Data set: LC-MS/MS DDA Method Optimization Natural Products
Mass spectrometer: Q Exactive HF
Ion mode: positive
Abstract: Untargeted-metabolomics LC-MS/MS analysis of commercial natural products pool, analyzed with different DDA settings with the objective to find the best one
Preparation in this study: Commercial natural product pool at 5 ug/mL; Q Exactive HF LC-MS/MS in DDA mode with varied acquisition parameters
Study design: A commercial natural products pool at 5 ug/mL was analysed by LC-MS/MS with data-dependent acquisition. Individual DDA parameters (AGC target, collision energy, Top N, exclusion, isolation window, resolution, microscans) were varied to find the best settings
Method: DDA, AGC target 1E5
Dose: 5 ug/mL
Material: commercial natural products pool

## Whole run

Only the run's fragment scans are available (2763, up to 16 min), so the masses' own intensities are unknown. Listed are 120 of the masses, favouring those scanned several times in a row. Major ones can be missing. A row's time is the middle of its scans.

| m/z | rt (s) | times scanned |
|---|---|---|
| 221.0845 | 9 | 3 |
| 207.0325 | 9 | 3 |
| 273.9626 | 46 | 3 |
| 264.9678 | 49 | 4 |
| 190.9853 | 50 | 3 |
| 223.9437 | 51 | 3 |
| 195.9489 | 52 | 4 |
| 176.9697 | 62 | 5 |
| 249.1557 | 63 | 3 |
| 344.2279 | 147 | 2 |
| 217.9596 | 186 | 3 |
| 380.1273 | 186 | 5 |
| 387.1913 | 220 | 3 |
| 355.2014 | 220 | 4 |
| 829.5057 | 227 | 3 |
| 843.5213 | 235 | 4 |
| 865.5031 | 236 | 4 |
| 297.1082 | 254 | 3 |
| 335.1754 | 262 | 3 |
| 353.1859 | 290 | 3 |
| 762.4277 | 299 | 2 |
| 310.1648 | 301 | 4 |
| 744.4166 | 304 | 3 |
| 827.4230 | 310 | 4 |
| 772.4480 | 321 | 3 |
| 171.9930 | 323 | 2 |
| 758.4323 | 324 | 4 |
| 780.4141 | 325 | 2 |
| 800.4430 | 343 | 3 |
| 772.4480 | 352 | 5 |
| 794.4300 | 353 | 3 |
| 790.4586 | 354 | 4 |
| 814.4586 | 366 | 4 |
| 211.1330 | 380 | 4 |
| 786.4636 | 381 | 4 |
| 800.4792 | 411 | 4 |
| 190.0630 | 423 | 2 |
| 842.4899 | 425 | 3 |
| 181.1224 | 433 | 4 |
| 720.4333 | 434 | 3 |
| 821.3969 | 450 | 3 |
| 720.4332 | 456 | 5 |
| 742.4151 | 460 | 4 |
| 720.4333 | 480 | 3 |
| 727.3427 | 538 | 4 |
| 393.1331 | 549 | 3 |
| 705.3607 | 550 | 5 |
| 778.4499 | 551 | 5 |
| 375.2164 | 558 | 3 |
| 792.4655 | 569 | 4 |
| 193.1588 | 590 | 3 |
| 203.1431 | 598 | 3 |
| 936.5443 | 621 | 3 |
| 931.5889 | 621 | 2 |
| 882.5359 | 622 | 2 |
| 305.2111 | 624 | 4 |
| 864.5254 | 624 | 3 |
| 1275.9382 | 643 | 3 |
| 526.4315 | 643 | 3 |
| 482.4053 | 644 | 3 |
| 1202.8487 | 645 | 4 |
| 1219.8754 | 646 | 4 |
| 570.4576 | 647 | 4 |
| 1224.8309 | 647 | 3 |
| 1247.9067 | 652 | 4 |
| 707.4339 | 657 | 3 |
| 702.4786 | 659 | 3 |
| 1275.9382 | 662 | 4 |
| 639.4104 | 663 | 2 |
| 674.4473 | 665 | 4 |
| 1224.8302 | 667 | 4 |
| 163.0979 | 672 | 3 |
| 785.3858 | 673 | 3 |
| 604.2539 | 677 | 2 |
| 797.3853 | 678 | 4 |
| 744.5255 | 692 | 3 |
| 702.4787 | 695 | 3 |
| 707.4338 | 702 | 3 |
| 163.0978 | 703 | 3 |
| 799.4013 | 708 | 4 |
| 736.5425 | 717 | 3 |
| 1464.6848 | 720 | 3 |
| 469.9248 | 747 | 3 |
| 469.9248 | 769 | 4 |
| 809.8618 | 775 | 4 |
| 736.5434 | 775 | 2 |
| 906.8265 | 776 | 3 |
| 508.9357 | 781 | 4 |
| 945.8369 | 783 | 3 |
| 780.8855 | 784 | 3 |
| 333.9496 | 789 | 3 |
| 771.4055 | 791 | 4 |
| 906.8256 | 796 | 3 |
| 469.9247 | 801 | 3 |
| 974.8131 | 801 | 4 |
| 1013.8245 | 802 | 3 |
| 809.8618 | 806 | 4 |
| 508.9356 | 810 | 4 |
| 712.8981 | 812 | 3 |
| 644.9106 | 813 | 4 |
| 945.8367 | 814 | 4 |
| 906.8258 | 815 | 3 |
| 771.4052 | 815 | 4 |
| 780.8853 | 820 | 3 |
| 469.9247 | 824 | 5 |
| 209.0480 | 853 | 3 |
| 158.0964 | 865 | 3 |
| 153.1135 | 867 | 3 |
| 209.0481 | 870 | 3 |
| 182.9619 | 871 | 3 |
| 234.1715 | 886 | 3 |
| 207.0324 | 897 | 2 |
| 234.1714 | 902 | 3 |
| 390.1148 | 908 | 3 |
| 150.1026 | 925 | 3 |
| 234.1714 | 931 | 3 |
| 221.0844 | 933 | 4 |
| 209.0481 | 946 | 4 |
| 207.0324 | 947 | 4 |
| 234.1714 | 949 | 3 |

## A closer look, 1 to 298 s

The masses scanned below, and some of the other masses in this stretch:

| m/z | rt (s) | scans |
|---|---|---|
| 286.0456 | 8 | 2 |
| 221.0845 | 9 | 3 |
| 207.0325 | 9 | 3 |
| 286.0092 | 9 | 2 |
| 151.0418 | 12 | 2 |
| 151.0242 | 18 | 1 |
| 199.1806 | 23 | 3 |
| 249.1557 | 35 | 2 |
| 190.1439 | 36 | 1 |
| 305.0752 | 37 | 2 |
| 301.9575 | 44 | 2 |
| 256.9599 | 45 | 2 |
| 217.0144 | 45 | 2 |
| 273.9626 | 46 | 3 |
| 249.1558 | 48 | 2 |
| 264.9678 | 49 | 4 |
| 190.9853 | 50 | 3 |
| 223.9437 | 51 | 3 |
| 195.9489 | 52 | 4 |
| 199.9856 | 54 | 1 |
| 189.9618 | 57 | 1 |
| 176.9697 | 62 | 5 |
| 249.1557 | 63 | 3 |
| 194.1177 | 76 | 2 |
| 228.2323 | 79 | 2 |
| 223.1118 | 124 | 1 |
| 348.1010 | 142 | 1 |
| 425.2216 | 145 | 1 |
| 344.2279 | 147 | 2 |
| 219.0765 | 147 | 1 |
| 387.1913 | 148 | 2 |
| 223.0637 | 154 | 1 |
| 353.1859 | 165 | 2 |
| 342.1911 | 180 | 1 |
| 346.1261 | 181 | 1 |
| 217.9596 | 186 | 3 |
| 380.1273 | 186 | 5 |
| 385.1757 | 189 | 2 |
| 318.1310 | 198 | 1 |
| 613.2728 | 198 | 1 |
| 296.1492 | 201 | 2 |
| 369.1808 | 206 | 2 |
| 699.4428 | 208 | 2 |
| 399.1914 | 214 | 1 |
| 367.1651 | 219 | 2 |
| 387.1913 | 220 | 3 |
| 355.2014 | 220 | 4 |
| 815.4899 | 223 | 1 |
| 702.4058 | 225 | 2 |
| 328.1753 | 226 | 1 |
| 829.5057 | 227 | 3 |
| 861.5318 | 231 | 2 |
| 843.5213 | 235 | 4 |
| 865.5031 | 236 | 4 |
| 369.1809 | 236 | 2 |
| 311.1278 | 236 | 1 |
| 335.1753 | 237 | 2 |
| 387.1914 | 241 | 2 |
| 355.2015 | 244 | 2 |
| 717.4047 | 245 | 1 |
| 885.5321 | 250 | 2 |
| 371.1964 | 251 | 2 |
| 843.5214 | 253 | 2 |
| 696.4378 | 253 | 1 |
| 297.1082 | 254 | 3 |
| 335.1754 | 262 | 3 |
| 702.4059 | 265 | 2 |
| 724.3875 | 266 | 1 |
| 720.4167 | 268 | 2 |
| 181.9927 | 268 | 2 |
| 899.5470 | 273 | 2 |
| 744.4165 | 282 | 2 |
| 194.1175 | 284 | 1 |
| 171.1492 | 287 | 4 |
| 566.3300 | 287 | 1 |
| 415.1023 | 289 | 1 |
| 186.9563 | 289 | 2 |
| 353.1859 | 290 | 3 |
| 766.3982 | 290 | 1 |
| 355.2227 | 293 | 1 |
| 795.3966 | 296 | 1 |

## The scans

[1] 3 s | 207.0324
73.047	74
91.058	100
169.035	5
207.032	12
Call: Likely metal adduct ion. (p = 0.89)

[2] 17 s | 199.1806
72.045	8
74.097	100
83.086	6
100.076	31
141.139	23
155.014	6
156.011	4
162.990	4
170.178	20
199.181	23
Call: Fragment formulas: 141.139 C8H17N2+, 100.076 C5H10NO+, 74.097 C4H12N+. Ion C11H23N2O+, likely [M+H]+ of C11H22N2O; structure open. (p = 0.81).
Ranked candidates for C11H22N2O [M+H]+:
3-cyclohexyl-1,1-diethylurea, CCN(CC)C(=O)NC1CCCCC1 0.33
something else 0.67

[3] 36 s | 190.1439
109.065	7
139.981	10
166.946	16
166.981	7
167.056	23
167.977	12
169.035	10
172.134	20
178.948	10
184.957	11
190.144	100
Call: Mass differences fit H2O to 172.134. Fragments: 172.134 C9H18NO2+, 109.065 C7H9O+. Ion C9H20NO3+, likely [M+H]+ of C9H19NO3; structure open.

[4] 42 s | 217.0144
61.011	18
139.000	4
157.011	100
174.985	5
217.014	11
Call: Ion formula probably C6H10NaO5S+. The call may need more than this one scan. (p = 0.67)

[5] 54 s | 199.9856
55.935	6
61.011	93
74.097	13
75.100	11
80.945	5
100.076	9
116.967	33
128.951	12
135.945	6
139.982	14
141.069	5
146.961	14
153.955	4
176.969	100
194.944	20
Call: Likely inorganic or metal-containing ion. (p = 0.80)

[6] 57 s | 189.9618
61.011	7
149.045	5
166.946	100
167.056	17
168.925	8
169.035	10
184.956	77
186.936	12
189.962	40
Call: Likely inorganic or metal-containing ion. (p = 0.80)

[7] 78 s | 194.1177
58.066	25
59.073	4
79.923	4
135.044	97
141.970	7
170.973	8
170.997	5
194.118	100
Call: Mass differences fit C3H9N to 135.044. Peaks explained: 135.044 C8H7O2+, 58.066 C3H8N+. [M]+ of C11H16NO2; best candidate, uncertain: (4-carboxyphenyl)methyl-trimethylazanium, C[N+](C)(C)Cc1ccc(C(=O)O)cc1. (p = 0.56).
Ranked candidates for C11H16NO2 [M]+:
(4-carboxyphenyl)methyl-trimethylazanium, C[N+](C)(C)Cc1ccc(C(=O)O)cc1 0.56
(3-carboxyphenyl)methyl-trimethylazanium, C[N+](C)(C)Cc1cccc(C(=O)O)c1 0.06
something else 0.38

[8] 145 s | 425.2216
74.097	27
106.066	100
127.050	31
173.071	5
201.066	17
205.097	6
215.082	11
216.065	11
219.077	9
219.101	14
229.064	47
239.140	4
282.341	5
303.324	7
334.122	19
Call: Small ions: 173.071 C10H9N2O+, 127.050 C5H7N2O2+, 106.066 C7H8N+, 74.097 C4H12N+. Ranked ion formulas (unconfirmed): C20H33N4O4S+ 0.17. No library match.

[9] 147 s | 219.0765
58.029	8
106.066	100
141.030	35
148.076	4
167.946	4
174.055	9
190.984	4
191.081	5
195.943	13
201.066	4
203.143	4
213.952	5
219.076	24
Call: Mass differences fit C6H6 to 141.030. Fragments: 141.030 C5H5N2O3+, 106.066 C7H8N+. Tentatively 3,6-dioxo-5-phenylpiperazine-2-carbaldehyde, O=CC1NC(=O)C(c2ccccc2)NC1=O or a related isomer (C11H10N2O3, [M+H]+). (p = 0.67)

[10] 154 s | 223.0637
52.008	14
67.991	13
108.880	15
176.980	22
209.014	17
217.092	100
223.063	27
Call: Likely metal adduct ion. This scan alone may not settle the call. (p = 0.82)

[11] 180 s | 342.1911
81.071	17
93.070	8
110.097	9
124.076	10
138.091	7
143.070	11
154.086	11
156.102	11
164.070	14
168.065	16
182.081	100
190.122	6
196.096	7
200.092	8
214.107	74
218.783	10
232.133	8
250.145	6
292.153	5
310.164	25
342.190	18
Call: Mass differences fit CH4O to 310.164. Fragment formulas: 310.164 C16H24NO5+, 214.107 C10H16NO4+, 182.081 C9H12NO3+, 168.065 C8H10NO3+, 164.070 C9H10NO2+, 81.071 C6H9+. Tentatively COC(=O)C1(C(O)C2C=CCCC2)N(C)C(=O)C(CCO)C1(C)O or a related isomer (C17H27NO6, [M+H]+). (p = 0.51).
Ranked candidates for C17H27NO6 [M+H]+:
COC(=O)C1(C(O)C2C=CCCC2)N(C)C(=O)C(CCO)C1(C)O 0.26
something else 0.74

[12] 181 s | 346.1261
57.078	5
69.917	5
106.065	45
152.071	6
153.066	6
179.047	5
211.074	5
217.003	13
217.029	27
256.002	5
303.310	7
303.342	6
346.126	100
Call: Ion formula probably C16H21NNaO6+. Another ion of the same compound would help confirm this.

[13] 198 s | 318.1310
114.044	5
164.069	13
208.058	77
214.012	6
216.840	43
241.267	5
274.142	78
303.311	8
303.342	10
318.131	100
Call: Mass differences fit CO2 to 274.142. [M+Na]+ of C15H21NO5; best candidate, uncertain: CC12OC(=O)C1(C(O)C1C=CCCC1)NC(=O)C2CCO. (p = 0.63).
Ranked candidates for C15H21NO5 [M+Na]+:
CC12OC(=O)C1(C(O)C1C=CCCC1)NC(=O)C2CCO 0.63
CC12OCCC1C(=O)NC2(C(=O)O)C(O)C1C=CCCC1 0.05
something else 0.32

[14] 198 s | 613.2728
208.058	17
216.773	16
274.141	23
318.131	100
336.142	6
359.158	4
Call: Elutes with scan 13, and together they fit one molecule, C15H21NO5, as [M+Na]+ there and [2M+Na]+ here. The ion is then C30H42N2NaO10+.

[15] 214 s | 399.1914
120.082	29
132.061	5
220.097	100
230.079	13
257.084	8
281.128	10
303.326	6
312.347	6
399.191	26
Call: Assigned product ions: 220.097 C12H14NO3+, 120.082 C8H10N+. Ion C22H27N2O5+, likely [M+H]+ of C22H26N2O5; structure open. (p = 0.88).
Ranked candidates for C22H26N2O5 [M+H]+:
COc1ccccc1CC(CC1c2c(cc3c(c2OC)OCO3)CCN1C)=NO 0.15
COc1ccc(CC(CC2c3c(cc4c(c3OC)OCO4)CCN2C)=NO)cc1 0.08
something else 0.77

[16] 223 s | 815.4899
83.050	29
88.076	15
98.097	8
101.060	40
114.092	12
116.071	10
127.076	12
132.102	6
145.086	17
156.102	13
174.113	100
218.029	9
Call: Peaks explained: 174.113 C8H16NO3+, 156.102 C8H14NO2+, 145.086 C7H13O3+, 101.060 C5H9O2+, 88.076 C4H10NO+, 83.050 C5H7O+. [M+H]+ of C41H70N2O14; best candidate, uncertain: COC1C(O)CC(=O)OC(C)CC=CC=CC(OC2CCC(N)C(C)O2)C(C)CC(CC=O)C1OC1OC(C)C(OC2CC(C)(O)C(O)C(C)O2)C(N(C)C)C1O. (p = 0.60). Likely class: Organooxygen compounds.
Ranked candidates for C41H70N2O14 [M+H]+:
COC1C(O)CC(=O)OC(C)CC=CC=CC(OC2CCC(N)C(C)O2)C(C)CC(CC=O)C1OC1OC(C)C(OC2CC(C)(O)C(O)C(C)O2)C(N(C)C)C1O 0.60
something else 0.40

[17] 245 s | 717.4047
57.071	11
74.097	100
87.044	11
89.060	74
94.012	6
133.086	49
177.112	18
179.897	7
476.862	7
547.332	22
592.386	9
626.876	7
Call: Small ions: 133.086 C6H13O3+, 89.060 C4H9O2+, 87.044 C4H7O2+. No formula scored well. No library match.

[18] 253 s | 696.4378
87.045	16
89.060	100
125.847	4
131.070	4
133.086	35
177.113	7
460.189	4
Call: Assigned product ions: 133.086 C6H13O3+, 89.060 C4H9O2+, 87.045 C4H7O2+. Likely HO-PEG15-OH, OCCOCCOCCOCCOCCOCCOCCOCCOCCOCCOCCOCCOCCOCCOCCO (C30H62O16, [M+NH4]+). (p = 0.89). Likely class: Organooxygen compounds.
Ranked candidates for C30H62O16 [M+NH4]+:
HO-PEG15-OH, OCCOCCOCCOCCOCCOCCOCCOCCOCCOCCOCCOCCOCCOCCOCCO 0.89
something else 0.11

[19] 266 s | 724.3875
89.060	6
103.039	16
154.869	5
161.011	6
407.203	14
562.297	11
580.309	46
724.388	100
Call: Assigned product ions: 580.309 C28H47NNaO10+, 103.039 C4H7O3+, 89.060 C4H9O2+. [M+Na]+ of C35H59NO13; best candidate, uncertain: Turimycin, COC1C(O)CC(=O)OC(C)CC=CC=CC(O)C(C)CC(CC=O)C1OC1OC(C)C(OC2CC(C)(O)C(O)C(C)O2)C(N(C)C)C1O. (p = 0.57). Likely class: Organooxygen compounds.
Ranked candidates for C35H59NO13 [M+Na]+:
Turimycin, COC1C(O)CC(=O)OC(C)CC=CC=CC(O)C(C)CC(CC=O)C1OC1OC(C)C(OC2CC(C)(O)C(O)C(C)O2)C(N(C)C)C1O 0.57
something else 0.43

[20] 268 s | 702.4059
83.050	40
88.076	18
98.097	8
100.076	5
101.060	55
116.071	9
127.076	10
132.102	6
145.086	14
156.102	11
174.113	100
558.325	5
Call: Elutes with scan 19, and the two masses fit one molecule, C35H59NO13, as [M+Na]+ there and [M+H]+ here. Fragment formulas: 174.113 C8H16NO3+, 156.102 C8H14NO2+, 145.086 C7H13O3+, 101.060 C5H9O2+, 88.076 C4H10NO+, 83.050 C5H7O+. Likely Turimycin, COC1C(O)CC(=O)OC(C)CC=CC=CC(O)C(C)CC(CC=O)C1OC1OC(C)C(OC2CC(C)(O)C(O)C(C)O2)C(N(C)C)C1O (C35H59NO13, [M+H]+). (p = 0.78). Likely class: Organooxygen compounds.
Ranked candidates for C35H59NO13 [M+H]+:
Turimycin, COC1C(O)CC(=O)OC(C)CC=CC=CC(O)C(C)CC(CC=O)C1OC1OC(C)C(OC2CC(C)(O)C(O)C(C)O2)C(N(C)C)C1O 0.78
something else 0.22

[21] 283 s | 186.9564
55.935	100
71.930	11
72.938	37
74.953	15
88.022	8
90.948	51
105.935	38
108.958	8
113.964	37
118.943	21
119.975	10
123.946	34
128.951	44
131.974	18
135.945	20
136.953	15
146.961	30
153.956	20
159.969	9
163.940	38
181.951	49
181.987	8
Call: Likely inorganic or metal-containing ion. (p = 0.80)

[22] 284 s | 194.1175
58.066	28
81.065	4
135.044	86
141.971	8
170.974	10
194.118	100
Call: Mass differences fit C3H9N to 135.044. Assigned ions: 135.044 C8H7O2+, 58.066 C3H8N+. [M]+ of C11H16NO2; best candidate, uncertain: (4-carboxyphenyl)methyl-trimethylazanium, C[N+](C)(C)Cc1ccc(C(=O)O)cc1. (p = 0.56).
Ranked candidates for C11H16NO2 [M]+:
(4-carboxyphenyl)methyl-trimethylazanium, C[N+](C)(C)Cc1ccc(C(=O)O)cc1 0.56
(3-carboxyphenyl)methyl-trimethylazanium, C[N+](C)(C)Cc1cccc(C(=O)O)c1 0.06
something else 0.38

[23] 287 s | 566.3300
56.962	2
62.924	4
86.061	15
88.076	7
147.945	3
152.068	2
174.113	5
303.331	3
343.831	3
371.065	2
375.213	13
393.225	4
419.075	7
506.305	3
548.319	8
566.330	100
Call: Mass differences fit H2O to 548.319. Peaks explained: 548.319 C28H47NNaO8+, 174.113 C8H16NO3+, 88.076 C4H10NO+, 86.061 C4H8NO+. Ion C28H49NNaO9+, likely [M+Na]+ of C28H49NO9; structure open. (p = 0.80)

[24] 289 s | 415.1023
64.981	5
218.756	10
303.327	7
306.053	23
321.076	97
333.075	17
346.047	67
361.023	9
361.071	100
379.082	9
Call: Mass differences fit 3 H2O to 361.071. Assigned ions: 361.071 C21H13O6+, 333.075 C20H13O5+, 321.076 C19H13O5+. Likely Adriamycinone, COc1cccc2c1C(=O)c1c(O)c3c(c(O)c1C2=O)CC(O)(C(=O)CO)CC3O (C21H18O9, [M+H]+). (p = 0.79). Likely class: Naphthacenes.
Ranked candidates for C21H18O9 [M+H]+:
Adriamycinone, COc1cccc2c1C(=O)c1c(O)c3c(c(O)c1C2=O)CC(O)(C(=O)CO)CC3O 0.79
something else 0.21

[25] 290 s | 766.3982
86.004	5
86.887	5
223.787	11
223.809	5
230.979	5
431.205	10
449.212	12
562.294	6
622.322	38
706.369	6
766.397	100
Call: Tentatively COC1C(OC(C)=O)CC(=O)OC(C)CC=CC=CC(O)C(C)CC(CC=O)C1OC1OC(C)C(OC2CC(C)(O)C(O)C(C)O2)C(N(C)C)C1O or a related isomer (C37H61NO14, [M+Na]+). (p = 0.52). Likely class: Organooxygen compounds.
Ranked candidates for C37H61NO14 [M+Na]+:
COC1C(OC(C)=O)CC(=O)OC(C)CC=CC=CC(O)C(C)CC(CC=O)C1OC1OC(C)C(OC2CC(C)(O)C(O)C(C)O2)C(N(C)C)C1O 0.43
COC1C(O)CC(=O)OC(C)CC=CC=CC(OC(C)=O)C(C)CC(CC=O)C1OC1OC(C)C(OC2CC(C)(O)C(O)C(C)O2)C(N(C)C)C1O 0.16
COC1C(OC(C)=O)CC(=O)OC(C)CC=CC=CC(O)C(C)CC(C(C)=O)C1OC1OC(C)C(OC2CC(C)(O)C(O)C(C)O2)C(N(C)C)C1O 0.03
something else 0.38

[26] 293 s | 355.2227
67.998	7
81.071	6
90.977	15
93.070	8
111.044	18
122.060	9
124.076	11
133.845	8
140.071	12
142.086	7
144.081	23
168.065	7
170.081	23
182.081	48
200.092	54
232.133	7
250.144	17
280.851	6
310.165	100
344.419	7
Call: Mass differences fit C2H7N to 310.165. Small ions: 144.081 C10H10N+, 140.071 C7H10NO2+, 124.076 C7H10NO+, 122.060 C7H8NO+, 111.044 C6H7O2+. Ranked ion formulas (unconfirmed): C18H31N2O5+ 0.47. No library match.

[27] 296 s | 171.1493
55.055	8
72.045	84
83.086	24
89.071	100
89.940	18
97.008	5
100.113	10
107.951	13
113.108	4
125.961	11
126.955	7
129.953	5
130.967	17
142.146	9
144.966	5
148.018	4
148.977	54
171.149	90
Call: Fragments: 100.113 C6H14N+, 89.071 C3H9N2O+, 83.086 C6H11+, 72.045 C3H6NO+. Ion C9H19N2O+, likely [M+H]+ of C9H18N2O; structure open. (p = 0.87).
Ranked candidates for C9H18N2O [M+H]+:
3-Cyclohexyl-1,1-dimethylurea, CN(C)C(=O)NC1CCCCC1 0.49
something else 0.51

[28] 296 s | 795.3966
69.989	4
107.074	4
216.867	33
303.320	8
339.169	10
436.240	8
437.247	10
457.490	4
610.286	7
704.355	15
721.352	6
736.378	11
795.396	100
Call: Ion formula probably C45H55N4O9+. This scan alone may not settle the call.

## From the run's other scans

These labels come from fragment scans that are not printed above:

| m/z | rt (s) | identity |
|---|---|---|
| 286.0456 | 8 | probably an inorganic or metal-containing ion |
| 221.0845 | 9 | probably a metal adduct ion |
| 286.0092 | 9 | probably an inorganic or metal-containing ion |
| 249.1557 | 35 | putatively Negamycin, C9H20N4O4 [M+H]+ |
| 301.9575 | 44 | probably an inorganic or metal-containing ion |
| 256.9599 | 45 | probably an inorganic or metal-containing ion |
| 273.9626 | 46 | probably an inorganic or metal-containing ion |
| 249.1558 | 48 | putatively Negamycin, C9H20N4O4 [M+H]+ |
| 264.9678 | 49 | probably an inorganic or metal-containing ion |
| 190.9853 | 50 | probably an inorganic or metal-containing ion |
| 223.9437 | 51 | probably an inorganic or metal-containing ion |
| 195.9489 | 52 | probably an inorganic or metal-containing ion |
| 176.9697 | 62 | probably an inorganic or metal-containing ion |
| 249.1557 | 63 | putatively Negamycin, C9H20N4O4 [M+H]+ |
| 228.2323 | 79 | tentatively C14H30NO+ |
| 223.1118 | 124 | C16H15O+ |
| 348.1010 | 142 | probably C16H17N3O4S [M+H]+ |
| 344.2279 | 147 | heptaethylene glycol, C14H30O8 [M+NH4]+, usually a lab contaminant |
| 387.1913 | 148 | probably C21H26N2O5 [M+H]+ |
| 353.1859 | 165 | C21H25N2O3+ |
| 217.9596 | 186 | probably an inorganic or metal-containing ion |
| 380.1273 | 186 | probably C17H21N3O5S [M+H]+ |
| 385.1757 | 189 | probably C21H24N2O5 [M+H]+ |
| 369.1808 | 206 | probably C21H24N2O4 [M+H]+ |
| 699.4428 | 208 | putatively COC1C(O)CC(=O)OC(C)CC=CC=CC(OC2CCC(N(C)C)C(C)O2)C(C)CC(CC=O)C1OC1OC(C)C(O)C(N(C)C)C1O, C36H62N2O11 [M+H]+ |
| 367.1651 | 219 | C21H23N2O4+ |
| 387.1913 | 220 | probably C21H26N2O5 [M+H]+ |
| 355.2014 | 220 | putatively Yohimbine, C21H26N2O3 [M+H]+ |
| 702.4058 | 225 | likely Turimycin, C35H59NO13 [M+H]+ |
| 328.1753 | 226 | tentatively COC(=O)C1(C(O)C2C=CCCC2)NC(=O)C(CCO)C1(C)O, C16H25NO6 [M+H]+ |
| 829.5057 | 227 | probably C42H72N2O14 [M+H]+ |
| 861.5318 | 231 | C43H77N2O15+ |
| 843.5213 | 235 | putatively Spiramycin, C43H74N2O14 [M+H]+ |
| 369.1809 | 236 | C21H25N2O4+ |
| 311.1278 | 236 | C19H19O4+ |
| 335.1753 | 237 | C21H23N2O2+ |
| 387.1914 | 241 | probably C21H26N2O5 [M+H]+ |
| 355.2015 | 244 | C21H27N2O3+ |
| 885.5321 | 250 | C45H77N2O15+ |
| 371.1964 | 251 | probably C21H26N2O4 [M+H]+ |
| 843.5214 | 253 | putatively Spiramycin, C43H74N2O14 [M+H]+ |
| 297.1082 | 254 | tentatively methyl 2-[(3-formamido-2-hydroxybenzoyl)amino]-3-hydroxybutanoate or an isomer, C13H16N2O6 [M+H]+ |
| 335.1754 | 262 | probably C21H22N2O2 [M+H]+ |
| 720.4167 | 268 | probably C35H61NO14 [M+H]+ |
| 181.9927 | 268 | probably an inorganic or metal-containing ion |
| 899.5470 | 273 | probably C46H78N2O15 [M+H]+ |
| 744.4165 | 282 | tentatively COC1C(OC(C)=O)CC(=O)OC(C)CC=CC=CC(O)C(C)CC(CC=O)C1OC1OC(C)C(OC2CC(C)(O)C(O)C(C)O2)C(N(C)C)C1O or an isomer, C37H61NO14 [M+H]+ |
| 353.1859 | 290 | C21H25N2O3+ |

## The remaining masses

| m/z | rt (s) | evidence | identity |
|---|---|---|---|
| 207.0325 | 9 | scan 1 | probably a metal adduct ion |
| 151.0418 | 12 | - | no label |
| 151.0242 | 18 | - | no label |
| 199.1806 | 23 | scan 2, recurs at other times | probably C11H22N2O [M+H]+ (perhaps background, or a peak's tail) |
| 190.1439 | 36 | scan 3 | probably C9H19NO3 [M+H]+ |
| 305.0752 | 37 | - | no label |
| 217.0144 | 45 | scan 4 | tentatively C6H10NaO5S+ |
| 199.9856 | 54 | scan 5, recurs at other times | probably an inorganic or metal-containing ion (perhaps background, or a peak's tail) |
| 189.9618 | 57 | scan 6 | probably an inorganic or metal-containing ion |
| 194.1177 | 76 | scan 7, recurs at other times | tentatively (4-carboxyphenyl)methyl-trimethylazanium, C11H16NO2 [M]+, usually a lab contaminant (perhaps background, or a peak's tail) |
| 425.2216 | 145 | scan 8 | no label |
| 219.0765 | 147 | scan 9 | tentatively 3,6-dioxo-5-phenylpiperazine-2-carbaldehyde or an isomer, C11H10N2O3 [M+H]+ |
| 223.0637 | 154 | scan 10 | probably a metal adduct ion |
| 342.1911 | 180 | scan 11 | tentatively COC(=O)C1(C(O)C2C=CCCC2)N(C)C(=O)C(CCO)C1(C)O or an isomer, C17H27NO6 [M+H]+ |
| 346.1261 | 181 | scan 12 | tentatively C16H21NNaO6+ |
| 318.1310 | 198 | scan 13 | tentatively CC12OC(=O)C1(C(O)C1C=CCCC1)NC(=O)C2CCO, C15H21NO5 [M+Na]+ |
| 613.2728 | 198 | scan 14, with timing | probably [2M+Na]+ of the molecule that gives 318.1310 (tentatively CC12OC(=O)C1(C(O)C1C=CCCC1)NC(=O)C2CCO) |
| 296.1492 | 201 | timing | probably [M+H]+ of the molecule that gives 318.1310 (tentatively CC12OC(=O)C1(C(O)C1C=CCCC1)NC(=O)C2CCO) |
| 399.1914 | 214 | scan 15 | probably C22H26N2O5 [M+H]+ |
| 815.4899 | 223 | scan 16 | tentatively COC1C(O)CC(=O)OC(C)CC=CC=CC(OC2CCC(N)C(C)O2)C(C)CC(CC=O)C1OC1OC(C)C(OC2CC(C)(O)C(O)C(C)O2)C(N(C)C)C1O, C41H70N2O14 [M+H]+ |
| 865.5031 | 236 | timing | probably [M+Na]+ of the molecule that gives 843.5213 (putatively Spiramycin) |
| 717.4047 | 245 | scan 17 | no label |
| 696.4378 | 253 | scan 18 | likely HO-PEG15-OH, C30H62O16 [M+NH4]+, usually a lab contaminant |
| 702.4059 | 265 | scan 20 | likely Turimycin, C35H59NO13 [M+H]+ |
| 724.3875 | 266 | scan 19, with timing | probably [M+Na]+ of the molecule that gives 702.4059 (likely Turimycin) |
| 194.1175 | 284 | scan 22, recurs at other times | tentatively (4-carboxyphenyl)methyl-trimethylazanium, C11H16NO2 [M]+, usually a lab contaminant (perhaps background, or a peak's tail) |
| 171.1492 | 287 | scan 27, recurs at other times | probably C9H18N2O [M+H]+ (perhaps background, or a peak's tail) |
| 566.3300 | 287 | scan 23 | probably C28H49NO9 [M+Na]+ |
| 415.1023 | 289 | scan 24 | likely Adriamycinone, C21H18O9 [M+H]+ |
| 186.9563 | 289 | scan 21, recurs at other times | probably an inorganic or metal-containing ion (perhaps background, or a peak's tail) |
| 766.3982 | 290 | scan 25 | tentatively COC1C(OC(C)=O)CC(=O)OC(C)CC=CC=CC(O)C(C)CC(CC=O)C1OC1OC(C)C(OC2CC(C)(O)C(O)C(C)O2)C(N(C)C)C1O or an isomer, C37H61NO14 [M+Na]+ |
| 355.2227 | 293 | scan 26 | no label |
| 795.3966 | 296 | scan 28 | tentatively C45H55N4O9+ |

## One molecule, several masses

- At 198 s, 3 masses probably come from one molecule, tentatively CC12OC(=O)C1(C(O)C1C=CCCC1)NC(=O)C2CCO (C15H21NO5): 318.1310 [M+Na]+, 296.1492 [M+H]+ and 613.2728 [2M+Na]+.
- At 235 s, 2 masses probably come from one molecule, putatively Spiramycin (C43H74N2O14): 843.5213 [M+H]+ and 865.5031 [M+Na]+.
- At 265 s, 2 masses probably come from one molecule, likely Turimycin (C35H59NO13): 702.4059 [M+H]+ and 724.3875 [M+Na]+.